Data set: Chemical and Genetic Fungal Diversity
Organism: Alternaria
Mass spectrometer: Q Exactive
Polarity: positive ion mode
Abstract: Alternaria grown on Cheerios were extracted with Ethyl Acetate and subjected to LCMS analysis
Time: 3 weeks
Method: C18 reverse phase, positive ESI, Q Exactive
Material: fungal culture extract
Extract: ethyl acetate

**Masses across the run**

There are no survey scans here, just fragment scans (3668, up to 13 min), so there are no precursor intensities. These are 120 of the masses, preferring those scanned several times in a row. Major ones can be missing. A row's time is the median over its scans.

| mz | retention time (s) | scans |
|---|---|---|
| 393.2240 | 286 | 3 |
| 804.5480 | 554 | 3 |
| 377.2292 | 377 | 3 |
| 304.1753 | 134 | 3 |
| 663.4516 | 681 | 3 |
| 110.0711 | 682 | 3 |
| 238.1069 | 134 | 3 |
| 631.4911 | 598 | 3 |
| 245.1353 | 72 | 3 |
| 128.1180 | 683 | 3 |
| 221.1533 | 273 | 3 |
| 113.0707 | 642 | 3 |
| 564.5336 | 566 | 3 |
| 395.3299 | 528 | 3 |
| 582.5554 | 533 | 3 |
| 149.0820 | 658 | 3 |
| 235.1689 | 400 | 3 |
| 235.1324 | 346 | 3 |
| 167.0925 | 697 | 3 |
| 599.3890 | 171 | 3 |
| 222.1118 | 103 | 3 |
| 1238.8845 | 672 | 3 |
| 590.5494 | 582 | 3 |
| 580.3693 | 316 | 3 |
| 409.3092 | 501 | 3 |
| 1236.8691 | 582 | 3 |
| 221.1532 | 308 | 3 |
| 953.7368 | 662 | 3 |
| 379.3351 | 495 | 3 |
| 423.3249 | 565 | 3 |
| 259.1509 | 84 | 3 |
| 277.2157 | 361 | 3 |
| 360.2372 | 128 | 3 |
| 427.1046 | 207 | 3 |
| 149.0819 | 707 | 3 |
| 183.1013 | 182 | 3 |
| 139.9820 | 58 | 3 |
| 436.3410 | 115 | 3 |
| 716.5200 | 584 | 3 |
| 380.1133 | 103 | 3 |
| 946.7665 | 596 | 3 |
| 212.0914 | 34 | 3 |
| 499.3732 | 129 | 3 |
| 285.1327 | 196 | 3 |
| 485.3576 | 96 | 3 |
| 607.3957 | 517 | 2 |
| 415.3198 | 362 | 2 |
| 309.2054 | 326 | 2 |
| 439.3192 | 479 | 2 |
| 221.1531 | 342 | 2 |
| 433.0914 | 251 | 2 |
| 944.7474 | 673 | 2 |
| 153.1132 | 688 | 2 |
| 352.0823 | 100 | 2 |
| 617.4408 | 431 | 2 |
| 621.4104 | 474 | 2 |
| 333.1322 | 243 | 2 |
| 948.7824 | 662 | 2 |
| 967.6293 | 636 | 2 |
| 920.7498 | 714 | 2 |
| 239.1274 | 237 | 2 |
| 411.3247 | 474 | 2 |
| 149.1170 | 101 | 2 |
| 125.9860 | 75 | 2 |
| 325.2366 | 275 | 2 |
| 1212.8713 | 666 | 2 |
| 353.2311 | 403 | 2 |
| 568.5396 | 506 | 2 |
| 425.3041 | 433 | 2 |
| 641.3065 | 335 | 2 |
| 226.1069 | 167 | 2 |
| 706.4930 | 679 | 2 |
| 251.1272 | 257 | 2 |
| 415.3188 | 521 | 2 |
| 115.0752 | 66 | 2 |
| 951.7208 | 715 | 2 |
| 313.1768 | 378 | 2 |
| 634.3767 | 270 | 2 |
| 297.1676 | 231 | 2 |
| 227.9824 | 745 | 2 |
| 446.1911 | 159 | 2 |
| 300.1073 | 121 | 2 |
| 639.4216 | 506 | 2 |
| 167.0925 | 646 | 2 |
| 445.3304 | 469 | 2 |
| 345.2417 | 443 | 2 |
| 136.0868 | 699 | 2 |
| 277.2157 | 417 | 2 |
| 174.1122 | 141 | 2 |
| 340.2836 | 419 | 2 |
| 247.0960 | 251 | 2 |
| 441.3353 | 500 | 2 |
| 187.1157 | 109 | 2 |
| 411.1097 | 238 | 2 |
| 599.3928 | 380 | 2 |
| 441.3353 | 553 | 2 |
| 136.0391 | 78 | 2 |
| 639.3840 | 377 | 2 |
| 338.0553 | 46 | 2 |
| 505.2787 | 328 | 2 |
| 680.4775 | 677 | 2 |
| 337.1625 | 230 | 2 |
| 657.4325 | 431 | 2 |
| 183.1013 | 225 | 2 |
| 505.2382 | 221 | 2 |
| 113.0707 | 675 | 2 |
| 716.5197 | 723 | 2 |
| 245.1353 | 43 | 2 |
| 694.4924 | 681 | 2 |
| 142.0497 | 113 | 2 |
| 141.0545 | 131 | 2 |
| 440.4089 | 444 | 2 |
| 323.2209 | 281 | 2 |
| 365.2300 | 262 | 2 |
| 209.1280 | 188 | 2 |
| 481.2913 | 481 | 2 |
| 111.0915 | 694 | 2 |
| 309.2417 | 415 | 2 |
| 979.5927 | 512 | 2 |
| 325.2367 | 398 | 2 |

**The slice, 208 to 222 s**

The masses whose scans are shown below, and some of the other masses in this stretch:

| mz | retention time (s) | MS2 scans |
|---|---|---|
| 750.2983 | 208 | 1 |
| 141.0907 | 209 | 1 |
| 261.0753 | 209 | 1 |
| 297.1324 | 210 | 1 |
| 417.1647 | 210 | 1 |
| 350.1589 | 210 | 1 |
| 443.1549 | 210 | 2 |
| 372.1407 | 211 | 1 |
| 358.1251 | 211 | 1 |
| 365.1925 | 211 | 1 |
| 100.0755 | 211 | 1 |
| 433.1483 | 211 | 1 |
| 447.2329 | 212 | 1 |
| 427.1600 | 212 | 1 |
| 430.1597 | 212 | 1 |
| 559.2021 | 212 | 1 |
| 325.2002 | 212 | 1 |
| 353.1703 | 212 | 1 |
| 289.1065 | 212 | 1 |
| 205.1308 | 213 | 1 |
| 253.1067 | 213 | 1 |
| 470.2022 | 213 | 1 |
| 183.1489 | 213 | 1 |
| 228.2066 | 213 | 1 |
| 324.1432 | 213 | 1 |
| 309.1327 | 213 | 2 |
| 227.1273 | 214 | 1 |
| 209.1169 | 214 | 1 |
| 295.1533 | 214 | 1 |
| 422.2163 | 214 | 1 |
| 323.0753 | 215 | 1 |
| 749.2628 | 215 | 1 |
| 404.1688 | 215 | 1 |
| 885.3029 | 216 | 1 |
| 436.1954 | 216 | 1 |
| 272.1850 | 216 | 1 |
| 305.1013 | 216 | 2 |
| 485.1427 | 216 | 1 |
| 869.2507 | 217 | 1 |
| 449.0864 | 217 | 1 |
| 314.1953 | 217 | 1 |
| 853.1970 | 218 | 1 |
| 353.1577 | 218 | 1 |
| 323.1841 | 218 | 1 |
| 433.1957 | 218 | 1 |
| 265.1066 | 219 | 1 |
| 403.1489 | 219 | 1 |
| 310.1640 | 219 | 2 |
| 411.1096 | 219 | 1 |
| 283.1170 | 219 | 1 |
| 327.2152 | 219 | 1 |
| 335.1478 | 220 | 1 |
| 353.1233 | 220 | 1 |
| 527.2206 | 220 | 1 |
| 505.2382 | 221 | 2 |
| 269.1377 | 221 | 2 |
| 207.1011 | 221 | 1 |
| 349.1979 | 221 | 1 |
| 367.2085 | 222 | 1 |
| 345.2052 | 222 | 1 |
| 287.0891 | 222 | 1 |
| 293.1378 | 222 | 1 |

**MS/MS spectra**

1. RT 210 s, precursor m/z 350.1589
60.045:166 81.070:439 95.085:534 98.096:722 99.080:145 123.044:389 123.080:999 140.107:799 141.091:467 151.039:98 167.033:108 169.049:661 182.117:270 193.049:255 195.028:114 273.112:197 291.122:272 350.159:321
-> Composition C18H24NO6+; not identified further. (p = 0.99).
Annotated peaks:
  350.159 precursor
  291.122 C16H19O5+ loss of C2H5NO
  273.112 C16H17O4+ loss of C2H7NO2
  195.028 C9H7O5+ loss of C9H17NO
  193.049 C10H9O4+ loss of C8H15NO2
  182.117 C10H16NO2+ loss of C8H8O4
  169.049 C8H9O4+ loss of C10H15NO2
  167.033 C8H7O4+ loss of C10H17NO2
  151.039 C8H7O3+ loss of C10H17NO3
  141.091 C8H13O2+
  140.107 C8H14NO+
  123.080 C8H11O+
  123.044 C7H7O2+
  99.080 C6H11O+
  98.096 C6H12N+
  95.085 C7H11+
  81.070 C6H9+
  60.045 C2H6NO+

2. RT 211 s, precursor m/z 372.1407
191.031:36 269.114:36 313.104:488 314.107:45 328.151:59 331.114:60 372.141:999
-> C18H23NNaO6+; most likely C18H23NO6 as [M+Na]+. No structure assigned. (p = 0.97).
Annotated peaks:
  372.141 precursor
  331.114 C16H20NaO6+ loss of C2H3N
  328.151 C17H23NNaO4+ loss of CO2
  313.104 C16H18NaO5+ loss of C2H5NO
  269.114 C15H18NaO3+ loss of C3H5NO3
  191.031 C8H8NaO4+ loss of C10H15NO2

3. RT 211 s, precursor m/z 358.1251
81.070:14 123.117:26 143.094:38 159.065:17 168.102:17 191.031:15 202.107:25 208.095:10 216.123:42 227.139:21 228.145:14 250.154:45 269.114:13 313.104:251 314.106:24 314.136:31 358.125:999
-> C17H21NNaO6+; most likely C17H21NO6 as [M+Na]+. No structure assigned. (p = 0.95).
Annotated peaks:
  358.125 precursor
  314.136 C16H21NNaO4+ loss of CO2
  313.104 C16H18NaO5+ loss of CH3NO
  269.114 C15H18NaO3+ loss of C2H3NO3
  216.123 C10H18NO4+ loss of C7H3NaO2
  208.095 C9H15NNaO3+ loss of C8H6O3
  202.107 C9H16NO4+ loss of C8H5NaO2
  191.031 C8H8NaO4+ loss of C9H13NO2
  168.102 C9H14NO2+ loss of C8H7NaO4
  159.065 C7H11O4+ loss of C10H10NNaO2
  123.117 C9H15+
  81.070 C6H9+

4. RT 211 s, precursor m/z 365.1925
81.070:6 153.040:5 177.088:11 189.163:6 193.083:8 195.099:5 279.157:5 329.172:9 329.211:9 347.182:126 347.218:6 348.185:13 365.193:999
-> C18H30NaO6+; most likely C18H30O6 as [M+Na]+. No structure assigned. (p = 0.98).
Annotated peaks:
  365.193 precursor
  347.182 C18H28NaO5+ loss of H2O
  279.157 C14H24NaO4+ loss of C4H6O2
  195.099 C9H16NaO3+ loss of C9H14O3
  193.083 C9H14NaO3+ loss of C9H16O3
  189.163 C14H21+ loss of C4H9NaO6
  177.088 C9H14NaO2+ loss of C9H16O4
  81.070 C6H9+
Ranked candidates for C18H30O6 [M+Na]+:
  12% CCC=CCC1OC(C(O)C=CC(O)CCCCC(=O)O)CC1O
  9% 2,3-Dinor-6-keto-prostaglandin F1 a, CCCCCC(O)C=CC1C(O)CC(O)C1CC(=O)CCC(=O)O
  79% not listed

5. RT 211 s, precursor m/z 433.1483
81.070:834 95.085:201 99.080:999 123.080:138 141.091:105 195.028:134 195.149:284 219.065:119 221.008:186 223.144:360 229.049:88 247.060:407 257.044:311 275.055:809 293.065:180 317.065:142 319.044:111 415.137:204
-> C22H25O9+; most likely C22H24O9 as [M+H]+. No structure assigned. (p = 0.94).
Annotated peaks:
  415.137 C22H23O8+ loss of H2O
  319.044 C15H11O8+ loss of C7H14O
  317.065 C16H13O7+ loss of C6H12O2
  293.065 C14H13O7+ loss of C8H12O2
  275.055 C14H11O6+ loss of C8H14O3
  257.044 C14H9O5+ loss of C8H16O4
  247.060 C13H11O5+ loss of C9H14O4
  229.049 C13H9O4+
  219.065 C12H11O4+
  195.028 C9H7O5+
  141.091 C8H13O2+
  123.080 C8H11O+
  99.080 C6H11O+
  95.085 C7H11+
  81.070 C6H9+

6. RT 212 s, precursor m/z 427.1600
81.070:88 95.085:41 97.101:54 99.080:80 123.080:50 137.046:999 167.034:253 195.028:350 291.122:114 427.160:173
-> Ranked ion formulas (unconfirmed): C21H23N4O6+, score 0.65; C21H31O5S2+, score 0.10. The first would be C21H22N4O6 as [M+H]+. If C21H23N4O6+: fragment formulas: 291.122 C16H19O5+, 195.028 C9H7O5+, 167.034 C8H7O4+, 137.046 C5H5N4O+, 123.080 C8H11O+, 99.080 C6H11O+, 97.101 C7H13+, 95.085 C7H11+, 81.070 C6H9+.

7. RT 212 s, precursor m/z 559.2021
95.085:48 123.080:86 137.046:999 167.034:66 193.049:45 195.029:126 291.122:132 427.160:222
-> Ranked ion formulas (unconfirmed): C26H31N4O10+, score 0.23. Neutral losses: C5H8O4 to 427.160. Small ions: 137.046 C5H5N4O+, 123.080 C8H11O+.

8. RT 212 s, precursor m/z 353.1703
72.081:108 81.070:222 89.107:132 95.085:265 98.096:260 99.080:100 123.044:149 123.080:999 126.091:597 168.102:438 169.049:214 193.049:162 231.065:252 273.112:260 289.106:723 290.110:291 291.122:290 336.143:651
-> Appears at about the same time as scan 3, and together they fit one molecule, C17H21NO6, as [M+Na]+ there and [M+NH4]+ here. The ion is then C17H25N2O6+.
Annotated peaks:
  336.143 C17H22NO6+ loss of NH3
  291.122 C16H19O5+ loss of CH6N2O
  289.106 C16H17O5+
  273.112 C16H17O4+
  193.049 C10H9O4+ loss of C7H16N2O2
  169.049 C8H9O4+ loss of C9H16N2O2
  168.102 C9H14NO2+ loss of C8H11NO4
  126.091 C7H12NO+
  123.080 C8H11O+
  123.044 C7H7O2+
  99.080 C6H11O+
  98.096 C6H12N+
  95.085 C7H11+
  89.107 C4H13N2+
  81.070 C6H9+
  72.081 C4H10N+

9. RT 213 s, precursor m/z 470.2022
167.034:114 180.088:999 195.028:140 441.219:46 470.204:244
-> Unassigned.

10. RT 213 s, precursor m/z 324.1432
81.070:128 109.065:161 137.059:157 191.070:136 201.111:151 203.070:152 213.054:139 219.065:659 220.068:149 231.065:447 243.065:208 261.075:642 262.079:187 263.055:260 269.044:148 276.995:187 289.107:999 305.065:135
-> C16H22NO6+; most likely C16H18O6 as [M+NH4]+. No structure assigned. (p = 0.94).
Annotated peaks:
  289.107 C16H17O5+ loss of H2O + NH3
  261.075 C14H13O5+
  243.065 C14H11O4+
  231.065 C13H11O4+
  219.065 C12H11O4+ loss of C4H11NO2
  213.054 C13H9O3+
  203.070 C12H11O3+ loss of C4H11NO3
  201.111 C10H17O4+ loss of C6H5NO2
  191.070 C11H11O3+ loss of C5H11NO3
  137.059 C8H9O2+ loss of C8H13NO4
  109.065 C7H9O+
  81.070 C6H9+

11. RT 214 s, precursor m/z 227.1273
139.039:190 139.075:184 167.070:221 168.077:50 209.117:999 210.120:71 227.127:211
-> Composition C12H19O4+; not identified further. (p = 1.00). Likely class: Pyrans.
Annotated peaks:
  227.127 precursor
  209.117 C12H17O3+ loss of H2O
  167.070 C9H11O3+ loss of C3H8O
  139.075 C8H11O2+ loss of C4H8O2
  139.039 C7H7O3+ loss of C5H12O

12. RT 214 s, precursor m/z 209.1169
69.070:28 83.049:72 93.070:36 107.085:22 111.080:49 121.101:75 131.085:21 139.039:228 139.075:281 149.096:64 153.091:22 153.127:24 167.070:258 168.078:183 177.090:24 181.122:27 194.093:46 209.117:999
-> Composition C12H17O3+; not identified further. (p = 1.00).
Annotated peaks:
  209.117 precursor
  194.093 C11H14O3+•
  181.122 C11H17O2+ loss of CO
  177.090 C11H13O2+ loss of CH4O
  168.078 C9H12O3+•
  167.070 C9H11O3+ loss of C3H6
  153.127 C10H17O+ loss of C2O2
  153.091 C9H13O2+ loss of C3H4O
  149.096 C10H13O+ loss of C2H4O2
  139.075 C8H11O2+ loss of C4H6O
  139.039 C7H7O3+ loss of C5H10
  131.085 C10H11+ loss of C2H6O3
  111.080 C7H11O+ loss of C5H6O2
  107.085 C8H11+ loss of C4H6O3
  93.070 C7H9+ loss of C5H8O3
  83.049 C5H7O+ loss of C7H10O2
  69.070 C5H9+ loss of C7H8O3

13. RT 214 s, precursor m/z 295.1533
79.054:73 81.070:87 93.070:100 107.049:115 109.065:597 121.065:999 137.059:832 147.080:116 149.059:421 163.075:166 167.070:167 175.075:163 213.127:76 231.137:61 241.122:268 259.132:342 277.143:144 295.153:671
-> C16H23O5+; most likely C16H22O5 as [M+H]+. No structure assigned. (p = 0.95).
Annotated peaks:
  295.153 precursor
  277.143 C16H21O4+ loss of H2O
  259.132 C16H19O3+ loss of 2 H2O
  241.122 C16H17O2+ loss of 3 H2O
  231.137 C15H19O2+ loss of CH2O2 + H2O
  213.127 C15H17O+
  175.075 C11H11O2+ loss of C5H12O3
  167.070 C9H11O3+ loss of C7H12O2
  163.075 C10H11O2+ loss of C6H12O3
  149.059 C9H9O2+ loss of C7H14O3
  147.080 C10H11O+ loss of C6H12O4
  137.059 C8H9O2+ loss of C8H14O3
  121.065 C8H9O+ loss of C8H14O4
  109.065 C7H9O+ loss of C9H14O4
  107.049 C7H7O+ loss of C9H16O4
  93.070 C7H9+
  81.070 C6H9+
  79.054 C6H7+

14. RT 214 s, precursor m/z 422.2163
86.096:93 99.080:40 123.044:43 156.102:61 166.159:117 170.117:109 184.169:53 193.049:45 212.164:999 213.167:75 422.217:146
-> Composition C22H32NO7+; not identified further. (p = 0.95). Likely class: Carboxylic acids and derivatives.
Annotated peaks:
  422.217 precursor
  212.164 C12H22NO2+
  193.049 C10H9O4+
  184.169 C11H22NO+
  170.117 C9H16NO2+
  166.159 C11H20N+
  156.102 C8H14NO2+
  123.044 C7H7O2+
  99.080 C6H11O+
  86.096 C5H12N+
Ranked candidates for C22H31NO7 [M+H]+:
  6% CCC(C)C(NC1CCCC(C)OC(=O)Cc2cc(O)cc(O)c2C(=O)C1)C(=O)O (in silico)
  4% CC(C)CC(NC1CCCC(C)OC(=O)Cc2cc(O)cc(O)c2C(=O)C1)C(=O)O (in silico)
  90% not listed

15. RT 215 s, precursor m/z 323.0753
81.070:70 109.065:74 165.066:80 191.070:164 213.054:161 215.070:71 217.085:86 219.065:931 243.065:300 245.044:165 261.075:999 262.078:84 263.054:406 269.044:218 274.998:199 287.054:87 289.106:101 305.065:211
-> C15H15O8+; most likely C15H14O8 as [M+H]+. No structure assigned. (p = 0.97).
Annotated peaks:
  305.065 C15H13O7+ loss of H2O
  287.054 C15H11O6+ loss of 2 H2O
  269.044 C15H9O5+ loss of 3 H2O
  263.054 C13H11O6+ loss of C2H4O2
  261.075 C14H13O5+ loss of CH2O3
  245.044 C13H9O5+ loss of C2H6O3
  243.065 C14H11O4+ loss of CH4O4
  219.065 C12H11O4+ loss of C3H4O4
  217.085 C13H13O3+ loss of C2H2O5
  215.070 C13H11O3+ loss of C2H4O5
  213.054 C13H9O3+ loss of C2H6O5
  191.070 C11H11O3+ loss of C4H4O5
  109.065 C7H9O+
  81.070 C6H9+
Ranked candidates for C15H14O8 [M+H]+:
  32% COc1cc(O)c(C(=O)O)c(C2=CC(=O)OC2(C)CC(=O)O)c1
  8% COc1cc(O)c2c(c1)C1(CC(=O)O)OC(=O)CC1(C)OC2=O
  6% COc1cc(O)c2c(c1)C(=CC(=O)O)C(C)(CC(=O)O)OC2=O
  54% not listed

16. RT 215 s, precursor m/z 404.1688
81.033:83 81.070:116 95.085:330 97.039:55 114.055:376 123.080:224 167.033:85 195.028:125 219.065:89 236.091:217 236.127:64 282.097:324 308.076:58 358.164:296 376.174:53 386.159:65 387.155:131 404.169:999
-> C21H26NO7+; most likely C21H25NO7 as [M+H]+. No structure assigned. (p = 0.94).
Annotated peaks:
  404.169 precursor
  386.159 C21H24NO6+ loss of H2O
  376.174 C20H26NO6+ loss of CO
  358.164 C20H24NO5+ loss of CH2O2
  308.076 C14H14NO7+ loss of C7H12
  282.097 C13H16NO6+ loss of C8H10O
  236.127 C13H18NO3+ loss of C8H8O4
  236.091 C12H14NO4+ loss of C9H12O3
  219.065 C12H11O4+ loss of C9H15NO3
  195.028 C9H7O5+
  167.033 C8H7O4+
  123.080 C8H11O+
  114.055 C5H8NO2+
  95.085 C7H11+
  81.070 C6H9+
  81.033 C5H5O+

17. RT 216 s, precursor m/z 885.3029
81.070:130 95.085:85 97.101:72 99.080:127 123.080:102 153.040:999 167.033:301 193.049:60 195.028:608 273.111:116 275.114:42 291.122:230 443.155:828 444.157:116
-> The ion at 443.155 would be the monomer if this is a proton-bound dimer. Small ions: 123.080 C8H11O+, 99.080 C6H11O+, 97.101 C7H13+, 95.085 C7H11+, 81.070 C6H9+.

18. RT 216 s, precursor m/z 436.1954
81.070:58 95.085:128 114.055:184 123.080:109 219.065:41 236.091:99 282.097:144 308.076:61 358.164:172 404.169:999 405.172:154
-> C22H30NO8+; most likely C22H29NO8 as [M+H]+. No structure assigned. (p = 0.97).
Annotated peaks:
  404.169 C21H26NO7+ loss of CH4O
  358.164 C20H24NO5+ loss of C2H6O3
  308.076 C14H14NO7+ loss of C8H16O
  282.097 C13H16NO6+ loss of C9H14O2
  236.091 C12H14NO4+
  219.065 C12H11O4+
  123.080 C8H11O+
  114.055 C5H8NO2+
  95.085 C7H11+
  81.070 C6H9+

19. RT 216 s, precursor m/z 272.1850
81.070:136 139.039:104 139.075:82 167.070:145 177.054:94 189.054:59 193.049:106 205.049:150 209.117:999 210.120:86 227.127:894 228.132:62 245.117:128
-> C14H26NO4+; most likely C14H22O4 as [M+NH4]+. No structure assigned. (p = 0.92).
Annotated peaks:
  227.127 C12H19O4+ loss of C2H7N
  209.117 C12H17O3+
  139.075 C8H11O2+ loss of C6H15NO2
  139.039 C7H7O3+
  81.070 C6H9+ loss of C8H17NO4

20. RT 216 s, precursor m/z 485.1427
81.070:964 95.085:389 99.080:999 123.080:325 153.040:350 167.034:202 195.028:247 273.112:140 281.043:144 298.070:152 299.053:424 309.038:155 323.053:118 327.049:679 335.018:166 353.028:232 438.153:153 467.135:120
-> Small ions: 123.080 C8H11O+, 99.080 C6H11O+, 95.085 C7H11+, 81.070 C6H9+.

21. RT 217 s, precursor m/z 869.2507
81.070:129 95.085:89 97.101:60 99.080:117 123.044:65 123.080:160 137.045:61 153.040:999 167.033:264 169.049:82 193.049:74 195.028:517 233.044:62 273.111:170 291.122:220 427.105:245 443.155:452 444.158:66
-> Small ions: 169.049 C8H9O4+, 137.045 C5H5N4O+, 123.080 C8H11O+, 123.044 C7H7O2+, 99.080 C6H11O+, 97.101 C7H13+, 95.085 C7H11+, 81.070 C6H9+.

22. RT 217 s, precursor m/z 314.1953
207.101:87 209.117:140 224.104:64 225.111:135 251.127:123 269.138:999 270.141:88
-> Composition C16H28NO5+; not identified further. (p = 0.96).
Annotated peaks:
  269.138 C14H21O5+ loss of C2H7N
  251.127 C14H19O4+
  225.111 C12H17O4+ loss of C4H11NO
  209.117 C12H17O3+ loss of C4H11NO2

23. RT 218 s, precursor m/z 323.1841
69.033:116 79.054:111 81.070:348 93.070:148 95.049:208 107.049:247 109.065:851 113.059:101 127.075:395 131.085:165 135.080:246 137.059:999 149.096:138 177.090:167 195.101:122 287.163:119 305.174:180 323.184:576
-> Composition C18H27O5+; not identified further. (p = 0.99).
Annotated peaks:
  323.184 precursor
  305.174 C18H25O4+ loss of H2O
  287.163 C18H23O3+ loss of 2 H2O
  195.101 C11H15O3+ loss of C7H12O2
  177.090 C11H13O2+ loss of C7H14O3
  149.096 C10H13O+ loss of C8H14O4
  137.059 C8H9O2+ loss of C10H18O3
  135.080 C9H11O+ loss of C9H16O4
  131.085 C10H11+ loss of C8H16O5
  127.075 C7H11O2+ loss of C11H16O3
  113.059 C6H9O2+
  109.065 C7H9O+
  107.049 C7H7O+
  95.049 C6H7O+
  93.070 C7H9+
  81.070 C6H9+
  79.054 C6H7+
  69.033 C4H5O+

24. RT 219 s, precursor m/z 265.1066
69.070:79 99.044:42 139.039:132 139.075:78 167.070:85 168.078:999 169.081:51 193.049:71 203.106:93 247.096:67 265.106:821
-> Composition C14H17O5+; not identified further. (p = 0.99).
Annotated peaks:
  265.106 precursor
  247.096 C14H15O4+ loss of H2O
  203.106 C13H15O2+ loss of CH2O3
  193.049 C10H9O4+ loss of C4H8O
  168.078 C9H12O3+•
  167.070 C9H11O3+ loss of C5H6O2
  139.075 C8H11O2+ loss of C6H6O3
  139.039 C7H7O3+ loss of C7H10O2
  99.044 C5H7O2+ loss of C9H10O3
  69.070 C5H9+ loss of C9H8O5

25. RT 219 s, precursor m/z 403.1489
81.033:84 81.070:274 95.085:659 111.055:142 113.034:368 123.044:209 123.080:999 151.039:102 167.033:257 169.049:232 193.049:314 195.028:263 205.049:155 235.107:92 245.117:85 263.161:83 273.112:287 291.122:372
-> Ranked ion formulas (unconfirmed): C20H23N2O7+, score 0.81. The first would be C20H22N2O7 as [M+H]+. If C20H23N2O7+: peaks explained: 291.122 C16H19O5+, 273.112 C16H17O4+, 245.117 C15H17O3+, 235.107 C12H15N2O3+, 205.049 C11H9O4+, 195.028 C9H7O5+, 193.049 C10H9O4+, 169.049 C8H9O4+, 167.033 C8H7O4+, 151.039 C8H7O3+, 123.080 C8H11O+, 123.044 C7H7O2+, 113.034 C4H5N2O2+, 111.055 C5H7N2O+, 95.085 C7H11+, 81.070 C6H9+, 81.033 C5H5O+.

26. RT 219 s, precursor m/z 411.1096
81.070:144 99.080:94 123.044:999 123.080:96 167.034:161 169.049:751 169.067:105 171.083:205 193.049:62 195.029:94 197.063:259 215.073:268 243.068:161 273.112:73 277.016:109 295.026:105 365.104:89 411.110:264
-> C19H23O8S+; most likely C19H22O8S as [M+H]+. No structure assigned. (p = 0.93).
Annotated peaks:
  411.110 precursor
  365.104 C18H21O6S+ loss of CH2O2
  295.026 C13H11O6S+ loss of C6H12O2
  277.016 C13H9O5S+ loss of C6H14O3
  273.112 C16H17O4+ loss of C3H6O4S
  243.068 C11H15O4S+ loss of C8H8O4
  215.073 C10H15O3S+ loss of C9H8O5
  197.063 C10H13O2S+
  195.029 C9H7O5+
  193.049 C10H9O4+
  171.083 C9H15OS+
  169.067 C9H13OS+
  169.049 C8H9O4+
  167.034 C8H7O4+
  123.080 C8H11O+
  123.044 C7H7O2+
  99.080 C6H11O+
  81.070 C6H9+
Ranked candidates for C19H22O8S [M+H]+:
  31% Cyclothiocurvularin A, CC1CCCC2SCC(O)(C(=O)O)C2C(=O)c2c(O)cc(O)cc2CC(=O)O1
  69% not listed

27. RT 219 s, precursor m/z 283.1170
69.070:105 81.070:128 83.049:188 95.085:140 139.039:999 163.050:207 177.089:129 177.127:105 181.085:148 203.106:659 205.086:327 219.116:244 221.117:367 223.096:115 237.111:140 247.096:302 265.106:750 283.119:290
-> C14H19O6+; most likely C14H18O6 as [M+H]+. No structure assigned. (p = 0.97).
Annotated peaks:
  283.119 precursor
  265.106 C14H17O5+ loss of H2O
  247.096 C14H15O4+ loss of 2 H2O
  237.111 C13H17O4+ loss of CH2O2
  223.096 C12H15O4+ loss of C2H4O2
  221.117 C13H17O3+ loss of CH2O3
  205.086 C12H13O3+ loss of C2H6O3
  203.106 C13H15O2+ loss of CH4O4
  181.085 C10H13O3+ loss of C4H6O3
  177.127 C12H17O+ loss of C2H2O5
  139.039 C7H7O3+ loss of C7H12O3
  95.085 C7H11+ loss of C7H8O6
  83.049 C5H7O+
  81.070 C6H9+
  69.070 C5H9+

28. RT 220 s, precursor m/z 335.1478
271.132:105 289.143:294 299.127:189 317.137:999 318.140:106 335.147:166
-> C18H23O6+; most likely C18H22O6 as [M+H]+. No structure assigned. (p = 0.91).
Annotated peaks:
  335.147 precursor
  317.137 C18H21O5+ loss of H2O
  299.127 C18H19O4+ loss of 2 H2O
  289.143 C17H21O4+ loss of CH2O2
  271.132 C17H19O3+ loss of CH2O2 + H2O
Ranked candidates for C18H22O6 [M+H]+:
  19% 6'-hydroxypestalotiopsone C, CC(O)CCCCCc1cc(=O)c2c(CC(=O)O)cc(O)cc2o1
  5% Monocillin V, CC1CC2OC2CCCCC(=O)Cc2cc(O)cc(O)c2C(=O)O1
  76% not listed

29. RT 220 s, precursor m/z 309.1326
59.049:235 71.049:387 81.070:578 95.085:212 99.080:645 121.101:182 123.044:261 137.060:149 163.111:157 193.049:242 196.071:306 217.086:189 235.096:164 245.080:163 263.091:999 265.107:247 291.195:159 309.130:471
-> C16H21O6+; most likely C16H20O6 as [M+H]+. No structure assigned. (p = 0.87).
Annotated peaks:
  309.130 precursor
  265.107 C14H17O5+ loss of C2H4O
  263.091 C14H15O5+ loss of C2H6O
  245.080 C14H13O4+
  235.096 C13H15O4+ loss of C3H6O2
  217.086 C13H13O3+ loss of C3H8O3
  193.049 C10H9O4+ loss of C6H12O2
  163.111 C11H15O+ loss of C5H6O5
  137.060 C8H9O2+ loss of C8H12O4
  123.044 C7H7O2+ loss of C9H14O4
  99.080 C6H11O+
  95.085 C7H11+
  81.070 C6H9+
  71.049 C4H7O+
  59.049 C3H7O+
Ranked candidates for C16H20O6 [M+H]+:
  25% 11-Hydroxycurvularin, CC1CCCC(O)CC(=O)c2c(O)cc(O)cc2CC(=O)O1
  9% CCOC1CC(=O)c2c(O)cc(O)cc2CC(=O)OC(C)C1 (in silico)
  8% Curvulone C, CC1CCCC(CC(=O)c2c(O)cc(O)cc2CC(=O)O)O1
  3% Corynechromone B, CCOC(=O)Cc1cc(O)cc2c1C(=O)CC(CC(C)O)O2
  55% not listed

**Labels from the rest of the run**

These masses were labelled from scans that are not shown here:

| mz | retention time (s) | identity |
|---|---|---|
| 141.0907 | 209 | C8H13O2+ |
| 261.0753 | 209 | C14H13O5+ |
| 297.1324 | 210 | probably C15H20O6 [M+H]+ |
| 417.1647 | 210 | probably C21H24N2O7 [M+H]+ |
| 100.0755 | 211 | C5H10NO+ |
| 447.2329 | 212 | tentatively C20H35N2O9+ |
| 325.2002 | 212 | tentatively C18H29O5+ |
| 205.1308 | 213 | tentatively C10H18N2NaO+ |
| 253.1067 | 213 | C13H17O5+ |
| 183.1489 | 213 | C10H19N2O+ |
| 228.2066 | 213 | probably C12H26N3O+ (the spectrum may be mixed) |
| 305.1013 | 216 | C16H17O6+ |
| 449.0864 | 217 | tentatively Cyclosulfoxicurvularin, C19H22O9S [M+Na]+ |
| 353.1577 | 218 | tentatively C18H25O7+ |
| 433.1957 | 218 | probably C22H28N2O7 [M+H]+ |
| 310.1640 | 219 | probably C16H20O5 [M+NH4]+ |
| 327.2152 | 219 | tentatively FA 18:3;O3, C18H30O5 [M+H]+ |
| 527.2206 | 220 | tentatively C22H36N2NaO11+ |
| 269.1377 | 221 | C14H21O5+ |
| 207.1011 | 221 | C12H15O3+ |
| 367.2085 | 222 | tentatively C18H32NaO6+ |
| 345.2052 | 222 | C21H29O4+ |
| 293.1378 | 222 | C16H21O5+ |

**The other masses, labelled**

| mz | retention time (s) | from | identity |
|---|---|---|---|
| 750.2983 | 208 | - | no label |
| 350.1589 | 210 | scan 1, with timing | probably [M+H]+ of the molecule that gives 372.1407 (C18H23NO6) |
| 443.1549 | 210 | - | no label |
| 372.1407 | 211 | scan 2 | probably C18H23NO6 [M+Na]+ |
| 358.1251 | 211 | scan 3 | probably C17H21NO6 [M+Na]+ |
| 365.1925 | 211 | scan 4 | probably C18H30O6 [M+Na]+ |
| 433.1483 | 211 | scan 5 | probably C22H24O9 [M+H]+ |
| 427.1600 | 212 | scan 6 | no label |
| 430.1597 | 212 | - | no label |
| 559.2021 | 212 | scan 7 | no label |
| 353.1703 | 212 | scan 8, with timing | probably [M+NH4]+ of the molecule that gives 358.1251 (C17H21NO6) |
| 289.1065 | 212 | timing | probably [M+H-H2O]+ of the molecule that gives 324.1432 (C16H18O6) |
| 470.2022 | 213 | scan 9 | no label |
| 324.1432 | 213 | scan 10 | probably C16H18O6 [M+NH4]+ |
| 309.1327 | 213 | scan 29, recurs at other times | probably C16H20O6 [M+H]+ (perhaps background, or a peak's tail) |
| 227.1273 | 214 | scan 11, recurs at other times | C12H19O4+ (perhaps background, or a peak's tail) |
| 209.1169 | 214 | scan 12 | C12H17O3+ |
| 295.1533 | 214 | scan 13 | probably C16H22O5 [M+H]+ |
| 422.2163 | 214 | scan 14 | C22H32NO7+ |
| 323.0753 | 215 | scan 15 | probably C15H14O8 [M+H]+ |
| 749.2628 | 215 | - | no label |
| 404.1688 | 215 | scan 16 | probably C21H25NO7 [M+H]+ |
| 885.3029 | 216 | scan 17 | no label |
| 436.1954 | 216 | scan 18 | probably C22H29NO8 [M+H]+ |
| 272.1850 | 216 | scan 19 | probably C14H22O4 [M+NH4]+ |
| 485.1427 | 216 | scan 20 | no label |
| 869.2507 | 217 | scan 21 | no label |
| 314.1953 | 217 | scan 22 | C16H28NO5+ |
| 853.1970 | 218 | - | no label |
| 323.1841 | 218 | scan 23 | C18H27O5+ |
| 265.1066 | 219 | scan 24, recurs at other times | C14H17O5+ (perhaps background, or a peak's tail) |
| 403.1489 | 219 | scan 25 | no label |
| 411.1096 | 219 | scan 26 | probably C19H22O8S [M+H]+ |
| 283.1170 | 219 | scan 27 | probably C14H18O6 [M+H]+ |
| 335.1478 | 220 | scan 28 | probably C18H22O6 [M+H]+ |
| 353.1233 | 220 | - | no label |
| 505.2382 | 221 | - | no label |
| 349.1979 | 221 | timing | probably [M+Na]+ of the molecule that gives 327.2152 (tentatively FA 18:3;O3) |
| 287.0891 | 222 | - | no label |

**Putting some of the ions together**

- At 211 s, 2 masses probably come from one molecule, C18H23NO6: 372.1407 [M+Na]+ and 350.1589 [M+H]+.
- At 211 s, 2 masses probably come from one molecule, C17H21NO6: 358.1251 [M+Na]+ and 353.1703 [M+NH4]+.
- At 213 s, 2 masses probably come from one molecule, C16H18O6: 324.1432 [M+NH4]+ and 289.1065 [M+H-H2O]+.
- At 219 s, 2 masses probably come from one molecule, tentatively FA 18:3;O3 (C18H30O5): 327.2152 [M+H]+ and 349.1979 [M+Na]+.